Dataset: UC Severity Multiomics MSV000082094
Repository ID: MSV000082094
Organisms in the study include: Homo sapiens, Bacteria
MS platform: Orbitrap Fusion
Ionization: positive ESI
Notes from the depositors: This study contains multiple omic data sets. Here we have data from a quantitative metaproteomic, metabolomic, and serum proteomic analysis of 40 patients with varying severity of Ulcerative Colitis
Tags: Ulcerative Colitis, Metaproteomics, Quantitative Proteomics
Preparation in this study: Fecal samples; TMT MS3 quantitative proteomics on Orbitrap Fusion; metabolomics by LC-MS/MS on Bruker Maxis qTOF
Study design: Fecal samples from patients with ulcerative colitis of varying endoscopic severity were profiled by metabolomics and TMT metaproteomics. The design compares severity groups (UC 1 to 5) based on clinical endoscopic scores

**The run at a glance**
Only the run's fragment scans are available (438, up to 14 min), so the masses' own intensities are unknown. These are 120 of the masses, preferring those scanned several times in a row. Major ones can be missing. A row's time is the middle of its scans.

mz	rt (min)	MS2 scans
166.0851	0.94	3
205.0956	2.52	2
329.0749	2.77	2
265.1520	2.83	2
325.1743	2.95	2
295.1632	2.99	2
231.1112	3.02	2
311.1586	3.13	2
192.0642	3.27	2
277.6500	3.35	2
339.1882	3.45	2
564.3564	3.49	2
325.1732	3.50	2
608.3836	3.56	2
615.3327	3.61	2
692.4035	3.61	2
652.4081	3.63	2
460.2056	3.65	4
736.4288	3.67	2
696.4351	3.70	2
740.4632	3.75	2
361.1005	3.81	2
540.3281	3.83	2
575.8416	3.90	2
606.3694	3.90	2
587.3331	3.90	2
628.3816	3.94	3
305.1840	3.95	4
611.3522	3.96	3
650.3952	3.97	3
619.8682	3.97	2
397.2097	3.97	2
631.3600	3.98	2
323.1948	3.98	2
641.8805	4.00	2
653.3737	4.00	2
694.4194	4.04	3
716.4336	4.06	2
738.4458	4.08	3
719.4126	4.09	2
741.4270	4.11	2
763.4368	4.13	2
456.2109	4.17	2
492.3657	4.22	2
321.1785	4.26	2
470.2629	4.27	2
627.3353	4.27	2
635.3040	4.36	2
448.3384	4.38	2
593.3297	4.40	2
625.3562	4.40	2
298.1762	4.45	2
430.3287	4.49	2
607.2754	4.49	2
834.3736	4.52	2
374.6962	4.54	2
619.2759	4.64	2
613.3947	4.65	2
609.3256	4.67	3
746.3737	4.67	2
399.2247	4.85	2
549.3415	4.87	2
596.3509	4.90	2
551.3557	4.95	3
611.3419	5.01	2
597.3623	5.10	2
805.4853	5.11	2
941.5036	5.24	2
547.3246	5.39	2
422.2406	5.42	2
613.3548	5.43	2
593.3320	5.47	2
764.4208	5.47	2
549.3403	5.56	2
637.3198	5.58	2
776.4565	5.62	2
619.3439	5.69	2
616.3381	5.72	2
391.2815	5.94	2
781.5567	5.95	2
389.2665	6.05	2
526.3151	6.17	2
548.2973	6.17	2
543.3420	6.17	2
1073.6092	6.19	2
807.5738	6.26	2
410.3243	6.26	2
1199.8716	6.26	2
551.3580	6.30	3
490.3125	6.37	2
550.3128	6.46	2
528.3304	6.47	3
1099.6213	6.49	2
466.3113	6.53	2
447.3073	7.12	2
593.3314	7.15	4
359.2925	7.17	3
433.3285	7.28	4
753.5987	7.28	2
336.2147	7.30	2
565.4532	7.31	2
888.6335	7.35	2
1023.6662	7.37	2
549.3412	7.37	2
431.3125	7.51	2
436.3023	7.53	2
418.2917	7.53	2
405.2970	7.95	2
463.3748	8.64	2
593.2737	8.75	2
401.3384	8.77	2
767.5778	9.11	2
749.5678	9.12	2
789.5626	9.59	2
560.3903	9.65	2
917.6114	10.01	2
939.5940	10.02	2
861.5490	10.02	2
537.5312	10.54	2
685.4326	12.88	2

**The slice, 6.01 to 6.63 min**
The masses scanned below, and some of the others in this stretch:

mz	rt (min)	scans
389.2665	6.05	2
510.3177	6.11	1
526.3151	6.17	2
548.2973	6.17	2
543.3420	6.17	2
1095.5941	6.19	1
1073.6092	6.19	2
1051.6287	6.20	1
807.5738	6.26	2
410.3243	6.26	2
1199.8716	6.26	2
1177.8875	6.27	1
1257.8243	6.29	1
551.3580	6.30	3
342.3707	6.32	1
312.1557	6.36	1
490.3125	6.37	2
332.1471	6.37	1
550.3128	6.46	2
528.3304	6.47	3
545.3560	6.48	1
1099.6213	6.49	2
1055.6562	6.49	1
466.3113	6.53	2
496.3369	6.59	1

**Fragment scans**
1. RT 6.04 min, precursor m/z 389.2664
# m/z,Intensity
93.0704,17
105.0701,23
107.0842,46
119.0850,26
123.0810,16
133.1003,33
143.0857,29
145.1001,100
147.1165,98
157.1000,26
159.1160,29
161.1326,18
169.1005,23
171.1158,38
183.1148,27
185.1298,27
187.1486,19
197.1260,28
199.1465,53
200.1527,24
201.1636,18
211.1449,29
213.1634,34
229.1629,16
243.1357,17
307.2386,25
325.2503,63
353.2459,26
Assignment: The ion is C24H37O4+. Likely class: Steroids and steroid derivatives.
Peak formulas, by exact mass: 93.0704 C7H9+ | 105.0701 C8H9+ | 107.0842 C8H11+ | 119.0850 C9H11+ | 123.0810 C8H11O+ | 133.1003 C10H13+ | 143.0857 C11H11+ | 145.1001 C11H13+ | 147.1165 C11H15+ | 157.1000 C12H13+ | 159.1160 C12H15+ | 161.1326 C12H17+ | 169.1005 C13H13+ | 171.1158 C13H15+ | 183.1148 C14H15+ | 187.1486 C14H19+ | 199.1465 C15H19+ | 201.1636 C15H21+ | 213.1634 C16H21+ | 243.1357 C16H19O2+ | 307.2386 C23H31+ | 325.2503 C23H33O+ | 353.2459 C24H33O2+

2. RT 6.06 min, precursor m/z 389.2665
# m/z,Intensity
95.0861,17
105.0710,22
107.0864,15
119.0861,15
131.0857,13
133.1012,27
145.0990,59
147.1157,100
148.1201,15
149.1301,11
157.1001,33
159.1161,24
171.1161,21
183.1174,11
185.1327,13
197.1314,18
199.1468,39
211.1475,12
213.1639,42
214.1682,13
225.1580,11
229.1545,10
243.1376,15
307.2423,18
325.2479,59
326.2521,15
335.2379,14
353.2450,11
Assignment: [M+H]+ of C24H36O4; best candidate, uncertain: 3,12-Diketocholanic acid, CC(CCC(=O)O)C1CCC2C3CCC4CC(=O)CCC4(C)C3CC(=O)C12C. Likely class: Steroids and steroid derivatives.
Chance of each structure for C24H36O4 [M+H]+: 3,12-Diketocholanic acid, CC(CCC(=O)O)C1CCC2C3CCC4CC(=O)CCC4(C)C3CC(=O)C12C: 67% | 7,12-Dioxo-5beta-cholan-24-oic acid, CC(CCC(=O)O)C1CCC2C3C(=O)CC4CCCCC4(C)C3CC(=O)C12C: 3% | not listed: 30%
Peak formulas, by exact mass: 95.0861 C7H11+ | 107.0864 C8H11+ | 119.0861 C9H11+ | 131.0857 C10H11+ | 133.1012 C10H13+ | 147.1157 C11H15+ | 157.1001 C12H13+ | 159.1161 C12H15+ | 171.1161 C13H15+ | 183.1174 C14H15+ | 185.1327 C14H17+ | 197.1314 C15H17+ | 199.1468 C15H19+ | 211.1475 C16H19+ | 213.1639 C16H21+ | 243.1376 C16H19O2+ | 307.2423 C23H31+ | 335.2379 C24H31O+ | 353.2450 C24H33O2+

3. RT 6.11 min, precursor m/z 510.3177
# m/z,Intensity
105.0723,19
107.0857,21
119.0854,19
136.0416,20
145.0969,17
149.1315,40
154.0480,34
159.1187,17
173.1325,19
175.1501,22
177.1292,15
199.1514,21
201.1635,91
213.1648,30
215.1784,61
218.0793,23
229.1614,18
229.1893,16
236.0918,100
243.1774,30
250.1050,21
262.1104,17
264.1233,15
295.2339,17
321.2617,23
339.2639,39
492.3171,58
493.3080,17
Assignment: Ion formula probably C31H44NO5+.
Chance of each structure for C31H45NO6 [M+H-H2O]+: CC(CCC(=O)Nc1ccc(O)c(C(=O)O)c1)C1CCC2C3CCC4CC(O)CCC4(C)C3CC(O)C12C (in silico): 20% | not listed: 80%
Peak formulas, by exact mass: 107.0857 C8H11+ | 119.0854 C9H11+ | 149.1315 C11H17+ | 154.0480 C7H8NO3+ | 173.1325 C13H17+ | 201.1635 C15H21+ | 213.1648 C16H21+ | 215.1784 C16H23+ | 218.0793 C12H12NO3+ | 236.0918 C12H14NO4+ | 250.1050 C13H16NO4+ | 264.1233 C14H18NO4+ | 321.2617 C17H37O5+

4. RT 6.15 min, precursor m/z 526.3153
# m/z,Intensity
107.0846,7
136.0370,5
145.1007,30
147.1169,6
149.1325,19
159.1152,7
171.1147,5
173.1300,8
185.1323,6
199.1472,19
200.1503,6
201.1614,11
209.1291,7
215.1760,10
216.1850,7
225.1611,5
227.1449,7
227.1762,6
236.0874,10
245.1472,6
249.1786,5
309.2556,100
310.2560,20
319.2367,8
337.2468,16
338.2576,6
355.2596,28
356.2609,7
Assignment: By mass alone: 149.1325 C11H17+, 147.1169 C11H15+, 145.1007 C11H13+. Tentative formulas, best first: C26H49NNaO6S+, score 0.09. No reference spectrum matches. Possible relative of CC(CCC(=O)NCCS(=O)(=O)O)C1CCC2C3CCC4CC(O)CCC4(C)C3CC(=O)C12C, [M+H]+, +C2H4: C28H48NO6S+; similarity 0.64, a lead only.

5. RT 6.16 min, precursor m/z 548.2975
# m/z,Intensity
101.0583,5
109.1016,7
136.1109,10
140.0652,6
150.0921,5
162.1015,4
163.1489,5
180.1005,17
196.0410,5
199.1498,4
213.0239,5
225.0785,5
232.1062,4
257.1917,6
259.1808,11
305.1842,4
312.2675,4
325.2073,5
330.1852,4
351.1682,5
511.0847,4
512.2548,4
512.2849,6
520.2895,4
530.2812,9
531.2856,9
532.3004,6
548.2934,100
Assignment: By mass alone: 163.1489 C12H19+, 109.1016 C8H13+. No formula scored well. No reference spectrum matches.

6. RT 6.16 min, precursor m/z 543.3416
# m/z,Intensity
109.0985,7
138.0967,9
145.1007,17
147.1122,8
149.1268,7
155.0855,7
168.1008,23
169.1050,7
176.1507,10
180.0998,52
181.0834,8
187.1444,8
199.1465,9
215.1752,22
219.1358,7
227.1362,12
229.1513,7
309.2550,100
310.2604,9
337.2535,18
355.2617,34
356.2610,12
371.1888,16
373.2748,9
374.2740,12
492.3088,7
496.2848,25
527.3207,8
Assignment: Ion formula probably C31H47N2O6+. A better scan would help confirm this.
Peak formulas, by exact mass: 145.1007 C11H13+ | 147.1122 C6H15N2O2+ | 149.1268 C6H17N2O2+ | 155.0855 C12H11+ | 168.1008 C9H14NO2+ | 187.1444 C9H19N2O2+ | 199.1465 C15H19+ | 215.1752 C11H23N2O2+ | 219.1358 C14H19O2+ | 227.1362 C11H19N2O3+ | 337.2535 C24H33O+ | 355.2617 C24H35O2+

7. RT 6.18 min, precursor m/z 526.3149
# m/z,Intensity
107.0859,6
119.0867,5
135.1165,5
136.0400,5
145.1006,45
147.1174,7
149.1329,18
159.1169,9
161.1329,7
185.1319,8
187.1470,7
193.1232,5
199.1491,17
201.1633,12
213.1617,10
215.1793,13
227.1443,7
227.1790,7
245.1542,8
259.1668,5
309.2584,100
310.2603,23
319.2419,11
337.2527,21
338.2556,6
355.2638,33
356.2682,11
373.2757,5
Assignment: Formula only (level 4): ion C28H48NO6S+; adduct uncertain.
Peak formulas, by exact mass: 107.0859 C8H11+ | 135.1165 C10H15+ | 136.0400 C7H6NO2+ | 145.1006 C11H13+ | 147.1174 C11H15+ | 149.1329 C11H17+ | 159.1169 C12H15+ | 161.1329 C12H17+ | 185.1319 C14H17+ | 187.1470 C14H19+ | 193.1232 C12H17O2+ | 201.1633 C15H21+ | 213.1617 C16H21+ | 215.1793 C16H23+ | 227.1443 C13H23OS+ | 227.1790 C17H23+ | 259.1668 C17H23O2+ | 319.2419 C21H35S+ | 337.2527 C21H37OS+ | 373.2757 C21H41O3S+

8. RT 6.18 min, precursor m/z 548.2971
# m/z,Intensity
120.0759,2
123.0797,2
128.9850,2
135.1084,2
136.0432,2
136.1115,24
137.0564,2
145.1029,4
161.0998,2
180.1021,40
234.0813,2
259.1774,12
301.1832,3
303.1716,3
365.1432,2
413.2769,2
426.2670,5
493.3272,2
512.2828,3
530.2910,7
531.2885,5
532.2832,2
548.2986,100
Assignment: Neutral losses: H2O to 530.2910. By mass alone: 136.1115 C9H14N+. No formula scored well. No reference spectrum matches.

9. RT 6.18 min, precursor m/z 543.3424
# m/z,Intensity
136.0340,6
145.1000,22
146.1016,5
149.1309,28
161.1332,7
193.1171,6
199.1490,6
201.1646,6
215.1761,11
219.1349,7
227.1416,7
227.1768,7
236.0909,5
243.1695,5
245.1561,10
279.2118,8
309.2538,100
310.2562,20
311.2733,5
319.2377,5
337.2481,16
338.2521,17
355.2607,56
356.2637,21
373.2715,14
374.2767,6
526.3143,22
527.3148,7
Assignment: Ion formula probably C31H47N2O6+.
Chance of each structure for C31H43NO6 [M+NH4]+: Cc1ccc(OC(=O)CCC(C)C2CCC3C4CCC5CC(O)CCC5(C)C4CC(=O)C23C)c([N+](=O)[O-])c1 (in silico): 6% | CC(CCC(=O)Nc1ccc(O)c(C(=O)O)c1)C1CCC2C3CCC4CC(O)CCC4(C)C3CC(=O)C12C (in silico): 4% | not listed: 90%
Peak formulas, by exact mass: 145.1000 C11H13+ | 149.1309 C11H17+ | 161.1332 C12H17+ | 193.1171 C7H17N2O4+ | 199.1490 C15H19+ | 201.1646 C15H21+ | 215.1761 C11H23N2O2+ | 219.1349 C9H19N2O4+ | 227.1416 C16H19O+ | 227.1768 C17H23+ | 236.0909 C12H14NO4+ | 243.1695 C12H23N2O3+ | 279.2118 C21H27+ | 309.2538 C18H33N2O2+ | 311.2733 C23H35+ | 319.2377 C19H31N2O2+ | 337.2481 C19H33N2O3+ | 338.2521 C16H36NO6+ | 526.3143 C31H44NO6+

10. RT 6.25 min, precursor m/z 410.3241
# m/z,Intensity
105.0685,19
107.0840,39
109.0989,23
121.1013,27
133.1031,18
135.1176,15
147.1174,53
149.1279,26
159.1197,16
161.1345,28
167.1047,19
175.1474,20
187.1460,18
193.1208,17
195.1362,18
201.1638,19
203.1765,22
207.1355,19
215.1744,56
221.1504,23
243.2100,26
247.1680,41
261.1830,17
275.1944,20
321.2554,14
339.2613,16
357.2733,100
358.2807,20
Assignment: The ion is C24H44NO4+. A better scan would help confirm this. Much of the strong signal is not assigned to this ion.

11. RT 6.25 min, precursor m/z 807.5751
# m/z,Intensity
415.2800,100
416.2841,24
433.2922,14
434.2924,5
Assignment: The ion is C48H80NaO8+. Likely class: Steroids and steroid derivatives.

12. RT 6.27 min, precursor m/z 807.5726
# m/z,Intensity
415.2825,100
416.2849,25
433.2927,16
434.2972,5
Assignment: The ion is C48H80NaO8+.

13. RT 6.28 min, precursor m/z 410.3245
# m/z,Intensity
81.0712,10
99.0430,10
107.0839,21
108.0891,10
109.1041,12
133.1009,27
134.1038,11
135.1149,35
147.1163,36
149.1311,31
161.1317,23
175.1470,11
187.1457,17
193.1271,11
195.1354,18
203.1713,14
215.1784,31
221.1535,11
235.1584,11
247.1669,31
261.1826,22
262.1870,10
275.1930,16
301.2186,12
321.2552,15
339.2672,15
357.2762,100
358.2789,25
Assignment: Likely Deoxycholic acid, CC(CCC(=O)O)C1CCC2C3CCC4CC(O)CCC4(C)C3CC(O)C12C or a close isomer (C24H40O4, [M+NH4]+).
Chance of each structure for C24H40O4 [M+NH4]+: Deoxycholic acid, CC(CCC(=O)O)C1CCC2C3CCC4CC(O)CCC4(C)C3CC(O)C12C: 39% | Hyodeoxycholic acid, CC(CCC(=O)O)C1CCC2C3CC(O)C4CC(O)CCC4(C)C3CCC12C: 8% | ChenoDeoxyCholic acid, CC(CCC(=O)O)C1CCC2C3C(O)CC4CC(O)CCC4(C)C3CCC12C: 8% | CC(CCC(=O)O)C1CCC2C3CCC4CC(O)CCC4(C)C3C(O)CC12C: 4% | 11beta,12beta-Dihydroxy-5beta-cholan-24-oic Acid, CC(CCC(=O)O)C1CCC2C3CCC4CCCCC4(C)C3C(O)C(O)C12C: 4% | not listed: 37%
Peak formulas, by exact mass: 99.0430 C5H7O2+ | 107.0839 C8H11+ | 133.1009 C10H13+ | 135.1149 C10H15+ | 147.1163 C11H15+ | 149.1311 C11H17+ | 161.1317 C12H17+ | 175.1470 C13H19+ | 215.1784 C16H23+ | 221.1535 C14H21O2+ | 321.2552 C24H33+ | 339.2672 C24H35O+ | 357.2762 C24H37O2+

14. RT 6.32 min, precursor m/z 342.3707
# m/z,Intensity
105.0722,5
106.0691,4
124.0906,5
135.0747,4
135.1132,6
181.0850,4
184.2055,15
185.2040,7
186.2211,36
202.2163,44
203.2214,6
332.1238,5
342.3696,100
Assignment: Tentative formulas, best first: C22H48NO+, score 0.48. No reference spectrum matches.

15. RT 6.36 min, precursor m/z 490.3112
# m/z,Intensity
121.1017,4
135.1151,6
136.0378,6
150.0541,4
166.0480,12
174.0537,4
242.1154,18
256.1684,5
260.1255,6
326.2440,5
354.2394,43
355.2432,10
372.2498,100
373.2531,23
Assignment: Likely formula C28H43NO6 ([M+H]+, ion C28H44NO6+).
Peak formulas, by exact mass: 121.1017 C9H13+ | 135.1151 C10H15+ | 136.0378 C7H6NO2+ | 150.0541 C8H8NO2+ | 166.0480 C8H8NO3+ | 174.0537 C10H8NO2+ | 242.1154 C15H16NO2+ | 256.1684 C17H22NO+ | 260.1255 C15H18NO3+ | 354.2394 C23H32NO2+

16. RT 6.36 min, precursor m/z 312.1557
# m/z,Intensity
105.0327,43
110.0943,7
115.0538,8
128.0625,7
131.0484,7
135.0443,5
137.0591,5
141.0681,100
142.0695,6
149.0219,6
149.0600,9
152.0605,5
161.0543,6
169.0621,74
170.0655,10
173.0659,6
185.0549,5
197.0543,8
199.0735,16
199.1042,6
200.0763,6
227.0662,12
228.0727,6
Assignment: The ion is C19H22NO3+.
Peak formulas, by exact mass: 105.0327 C7H5O+ | 115.0538 C9H7+ | 131.0484 C9H7O+ | 135.0443 C8H7O2+ | 137.0591 C8H9O2+ | 141.0681 C11H9+ | 149.0219 C8H5O3+ | 149.0600 C9H9O2+ | 199.0735 C13H11O2+

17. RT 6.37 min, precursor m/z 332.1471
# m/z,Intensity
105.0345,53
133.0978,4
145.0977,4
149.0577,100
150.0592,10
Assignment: Ion formula probably C18H22NO5+. Another ion of the same compound would help confirm this. Much of the strong signal is not assigned to this ion.

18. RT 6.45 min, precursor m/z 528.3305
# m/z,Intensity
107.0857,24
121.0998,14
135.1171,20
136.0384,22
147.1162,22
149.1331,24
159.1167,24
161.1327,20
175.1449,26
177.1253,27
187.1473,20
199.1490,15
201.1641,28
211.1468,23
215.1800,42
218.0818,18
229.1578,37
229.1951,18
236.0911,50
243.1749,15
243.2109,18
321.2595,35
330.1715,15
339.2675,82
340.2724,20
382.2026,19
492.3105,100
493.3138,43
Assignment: The ion is C31H46NO6+. Likely class: Steroids and steroid derivatives.
Peak formulas, by exact mass: 107.0857 C8H11+ | 121.0998 C9H13+ | 135.1171 C10H15+ | 136.0384 C7H6NO2+ | 147.1162 C11H15+ | 149.1331 C11H17+ | 159.1167 C12H15+ | 161.1327 C12H17+ | 177.1253 C12H17O+ | 187.1473 C14H19+ | 199.1490 C15H19+ | 201.1641 C15H21+ | 211.1468 C16H19+ | 215.1800 C16H23+ | 218.0818 C12H12NO3+ | 229.1578 C16H21O+ | 229.1951 C17H25+ | 236.0911 C12H14NO4+ | 243.1749 C17H23O+ | 243.2109 C18H27+ | 330.1715 C19H24NO4+ | 339.2675 C24H35O+ | 382.2026 C23H28NO4+ | 492.3105 C31H42NO4+

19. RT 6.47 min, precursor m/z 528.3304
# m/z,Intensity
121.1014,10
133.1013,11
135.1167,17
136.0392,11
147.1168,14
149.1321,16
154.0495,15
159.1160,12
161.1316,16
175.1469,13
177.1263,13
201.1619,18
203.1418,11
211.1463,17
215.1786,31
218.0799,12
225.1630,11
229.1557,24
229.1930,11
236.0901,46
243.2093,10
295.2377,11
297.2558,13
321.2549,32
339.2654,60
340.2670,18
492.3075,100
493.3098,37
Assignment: Likely formula C31H45NO6 ([M+H]+, ion C31H46NO6+). Likely class: Steroids and steroid derivatives.
Chance of each structure for C31H45NO6 [M+H]+: CC(CCC(=O)Nc1ccc(O)c(C(=O)O)c1)C1CCC2C3CCC4CC(O)CCC4(C)C3CC(O)C12C (in silico): 18% | CC(CCC(=O)Nc1ccc(O)c(C(=O)O)c1)C1CCC2C3C(O)CC4CC(O)CCC4(C)C3CCC12C: 6% | not listed: 76%
Peak formulas, by exact mass: 121.1014 C9H13+ | 133.1013 C10H13+ | 135.1167 C10H15+ | 136.0392 C7H6NO2+ | 147.1168 C11H15+ | 149.1321 C11H17+ | 154.0495 C7H8NO3+ | 159.1160 C12H15+ | 161.1316 C12H17+ | 175.1469 C13H19+ | 177.1263 C12H17O+ | 201.1619 C15H21+ | 203.1418 C14H19O+ | 211.1463 C16H19+ | 215.1786 C16H23+ | 218.0799 C12H12NO3+ | 225.1630 C17H21+ | 229.1930 C17H25+ | 236.0901 C12H14NO4+ | 243.2093 C18H27+ | 297.2558 C22H33+ | 321.2549 C24H33+ | 339.2654 C24H35O+ | 492.3075 C31H42NO4+

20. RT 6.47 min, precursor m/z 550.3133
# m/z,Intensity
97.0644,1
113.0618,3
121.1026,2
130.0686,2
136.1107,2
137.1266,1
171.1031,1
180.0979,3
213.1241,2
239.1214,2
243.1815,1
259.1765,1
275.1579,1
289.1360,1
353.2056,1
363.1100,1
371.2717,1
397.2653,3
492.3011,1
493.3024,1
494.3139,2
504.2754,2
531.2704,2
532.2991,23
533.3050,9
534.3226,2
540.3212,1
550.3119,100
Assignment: Elutes with scan 19, and together they fit one molecule, C31H45NO6, as [M+H]+ there and [M+Na]+ here. So this ion is probably C31H45NNaO6+.
Peak formulas, by exact mass: 97.0644 C6H9O+ | 136.1107 C9H14N+ | 213.1241 C13H18NaO+ | 353.2056 C21H30NaO3+ | 532.2991 C31H43NNaO5+ | 550.3119 C31H45NNaO6+ precursor

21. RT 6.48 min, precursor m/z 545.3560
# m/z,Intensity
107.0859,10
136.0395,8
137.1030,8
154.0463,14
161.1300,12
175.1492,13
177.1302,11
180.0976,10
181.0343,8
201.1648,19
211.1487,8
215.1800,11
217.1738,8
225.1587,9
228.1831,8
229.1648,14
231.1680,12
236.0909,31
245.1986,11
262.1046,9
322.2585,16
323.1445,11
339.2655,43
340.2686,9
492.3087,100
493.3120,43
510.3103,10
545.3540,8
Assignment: Elutes with scan 19, and together they fit one molecule, C31H45NO6, as [M+H]+ there and [M+NH4]+ here. So this ion is probably C31H49N2O6+.
Chance of each structure for C31H45NO6 [M+NH4]+: CC(CCC(=O)Nc1ccc(O)c(C(=O)O)c1)C1CCC2C3C(O)CC4CC(O)CCC4(C)C3CCC12C: 15% | CC(CCC(=O)O)C1CCC2C3C(O)CC4CC(OC(=O)c5cccc(N)c5O)CCC4(C)C3CCC12C: 8% | CC(CCC(=O)O)C1CCC2C3C(O)CC4CC(OC(=O)c5cc(N)ccc5O)CCC4(C)C3CCC12C: 7% | CC(CCC(=O)O)C1CCC2C3C(O)CC4CC(OC(=O)c5ccccc5ON)CCC4(C)C3CCC12C: 6% | CC(CCC(=O)Oc1ccc(N)cc1C(=O)O)C1CCC2C3C(O)CC4CC(O)CCC4(C)C3CCC12C: 5% | not listed: 59%
Peak formulas, by exact mass: 107.0859 C8H11+ | 136.0395 C7H6NO2+ | 211.1487 C16H19+ | 215.1800 C16H23+ | 225.1587 C12H21N2O2+ | 231.1680 C11H23N2O3+ | 236.0909 C12H14NO4+ | 245.1986 C16H25N2+ | 262.1046 C14H16NO4+ | 322.2585 C16H36NO5+ | 492.3087 C31H42NO4+ | 545.3540 C31H49N2O6+ precursor

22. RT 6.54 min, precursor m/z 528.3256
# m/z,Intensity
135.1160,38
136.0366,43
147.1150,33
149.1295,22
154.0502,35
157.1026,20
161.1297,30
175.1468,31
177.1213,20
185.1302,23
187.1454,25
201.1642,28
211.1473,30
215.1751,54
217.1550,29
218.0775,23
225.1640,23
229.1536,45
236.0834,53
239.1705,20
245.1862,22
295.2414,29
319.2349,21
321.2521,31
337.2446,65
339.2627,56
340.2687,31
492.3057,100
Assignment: Likely formula C31H45NO6 ([M+H]+, ion C31H46NO6+). Likely class: Steroids and steroid derivatives.
Chance of each structure for C31H45NO6 [M+H]+: CC(CCC(=O)Nc1ccc(O)c(C(=O)O)c1)C1CCC2C3CCC4CC(O)CCC4(C)C3CC(O)C12C (in silico): 13% | CC(CCC(=O)Nc1ccc(O)c(C(=O)O)c1)C1CCC2C3C(O)CC4CC(O)CCC4(C)C3CCC12C: 6% | not listed: 81%
Peak formulas, by exact mass: 135.1160 C10H15+ | 147.1150 C11H15+ | 154.0502 C7H8NO3+ | 175.1468 C13H19+ | 185.1302 C14H17+ | 201.1642 C15H21+ | 211.1473 C16H19+ | 225.1640 C17H21+ | 295.2414 C22H31+ | 492.3057 C31H42NO4+

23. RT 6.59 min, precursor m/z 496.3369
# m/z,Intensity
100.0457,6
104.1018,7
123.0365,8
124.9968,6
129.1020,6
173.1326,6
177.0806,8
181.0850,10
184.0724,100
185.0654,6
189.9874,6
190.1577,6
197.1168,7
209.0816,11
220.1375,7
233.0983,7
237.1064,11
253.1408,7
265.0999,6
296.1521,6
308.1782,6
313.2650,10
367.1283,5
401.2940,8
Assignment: The ion is C24H51NO7P+. Likely class: Glycerophospholipids.
Peak formulas, by exact mass: 173.1326 C13H17+ | 181.0850 C10H13O3+ | 184.0724 C5H15NO4P+ | 190.1577 C13H20N+ | 197.1168 C11H17O3+ | 209.0816 C11H13O4+ | 253.1408 C14H21O4+

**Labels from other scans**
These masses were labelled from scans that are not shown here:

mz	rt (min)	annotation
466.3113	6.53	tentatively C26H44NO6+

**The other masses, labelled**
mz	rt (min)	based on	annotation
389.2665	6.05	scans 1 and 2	tentatively 3,12-Diketocholanic acid, C24H36O4 [M+H]+
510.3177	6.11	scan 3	tentatively C31H44NO5+
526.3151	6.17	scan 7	C28H48NO6S+
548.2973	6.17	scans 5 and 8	unlabelled
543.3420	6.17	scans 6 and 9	tentatively C31H47N2O6+
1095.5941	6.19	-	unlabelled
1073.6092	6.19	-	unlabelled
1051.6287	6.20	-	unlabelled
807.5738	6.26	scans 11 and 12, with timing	probably [2M+Na]+ of the molecule that gives 410.3243 (likely Deoxycholic acid or an isomer)
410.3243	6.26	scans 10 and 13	likely Deoxycholic acid or an isomer, C24H40O4 [M+NH4]+
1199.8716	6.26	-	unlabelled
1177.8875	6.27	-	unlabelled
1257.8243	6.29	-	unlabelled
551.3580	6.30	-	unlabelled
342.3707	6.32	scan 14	unlabelled
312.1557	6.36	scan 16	C19H22NO3+
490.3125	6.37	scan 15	probably C28H43NO6 [M+H]+
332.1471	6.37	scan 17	tentatively C18H22NO5+ (the spectrum may be mixed)
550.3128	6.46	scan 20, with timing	probably [M+Na]+ of the molecule that gives 528.3304 (C31H45NO6)
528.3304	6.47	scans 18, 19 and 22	probably C31H45NO6 [M+H]+
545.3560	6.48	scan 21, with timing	probably [M+NH4]+ of the molecule that gives 528.3304 (C31H45NO6)
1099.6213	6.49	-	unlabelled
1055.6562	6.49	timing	probably [2M+H]+ of the molecule that gives 528.3304 (C31H45NO6)
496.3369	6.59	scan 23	C24H51NO7P+

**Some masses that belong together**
- At 6.26 min, 2 masses probably come from one molecule, likely Deoxycholic acid or an isomer (C24H40O4): 410.3243 [M+NH4]+ and 807.5738 [2M+Na]+.
- At 6.47 min, 4 masses probably come from one molecule, C31H45NO6: 528.3304 [M+H]+, 550.3128 [M+Na]+, 545.3560 [M+NH4]+ and 1055.6562 [2M+H]+.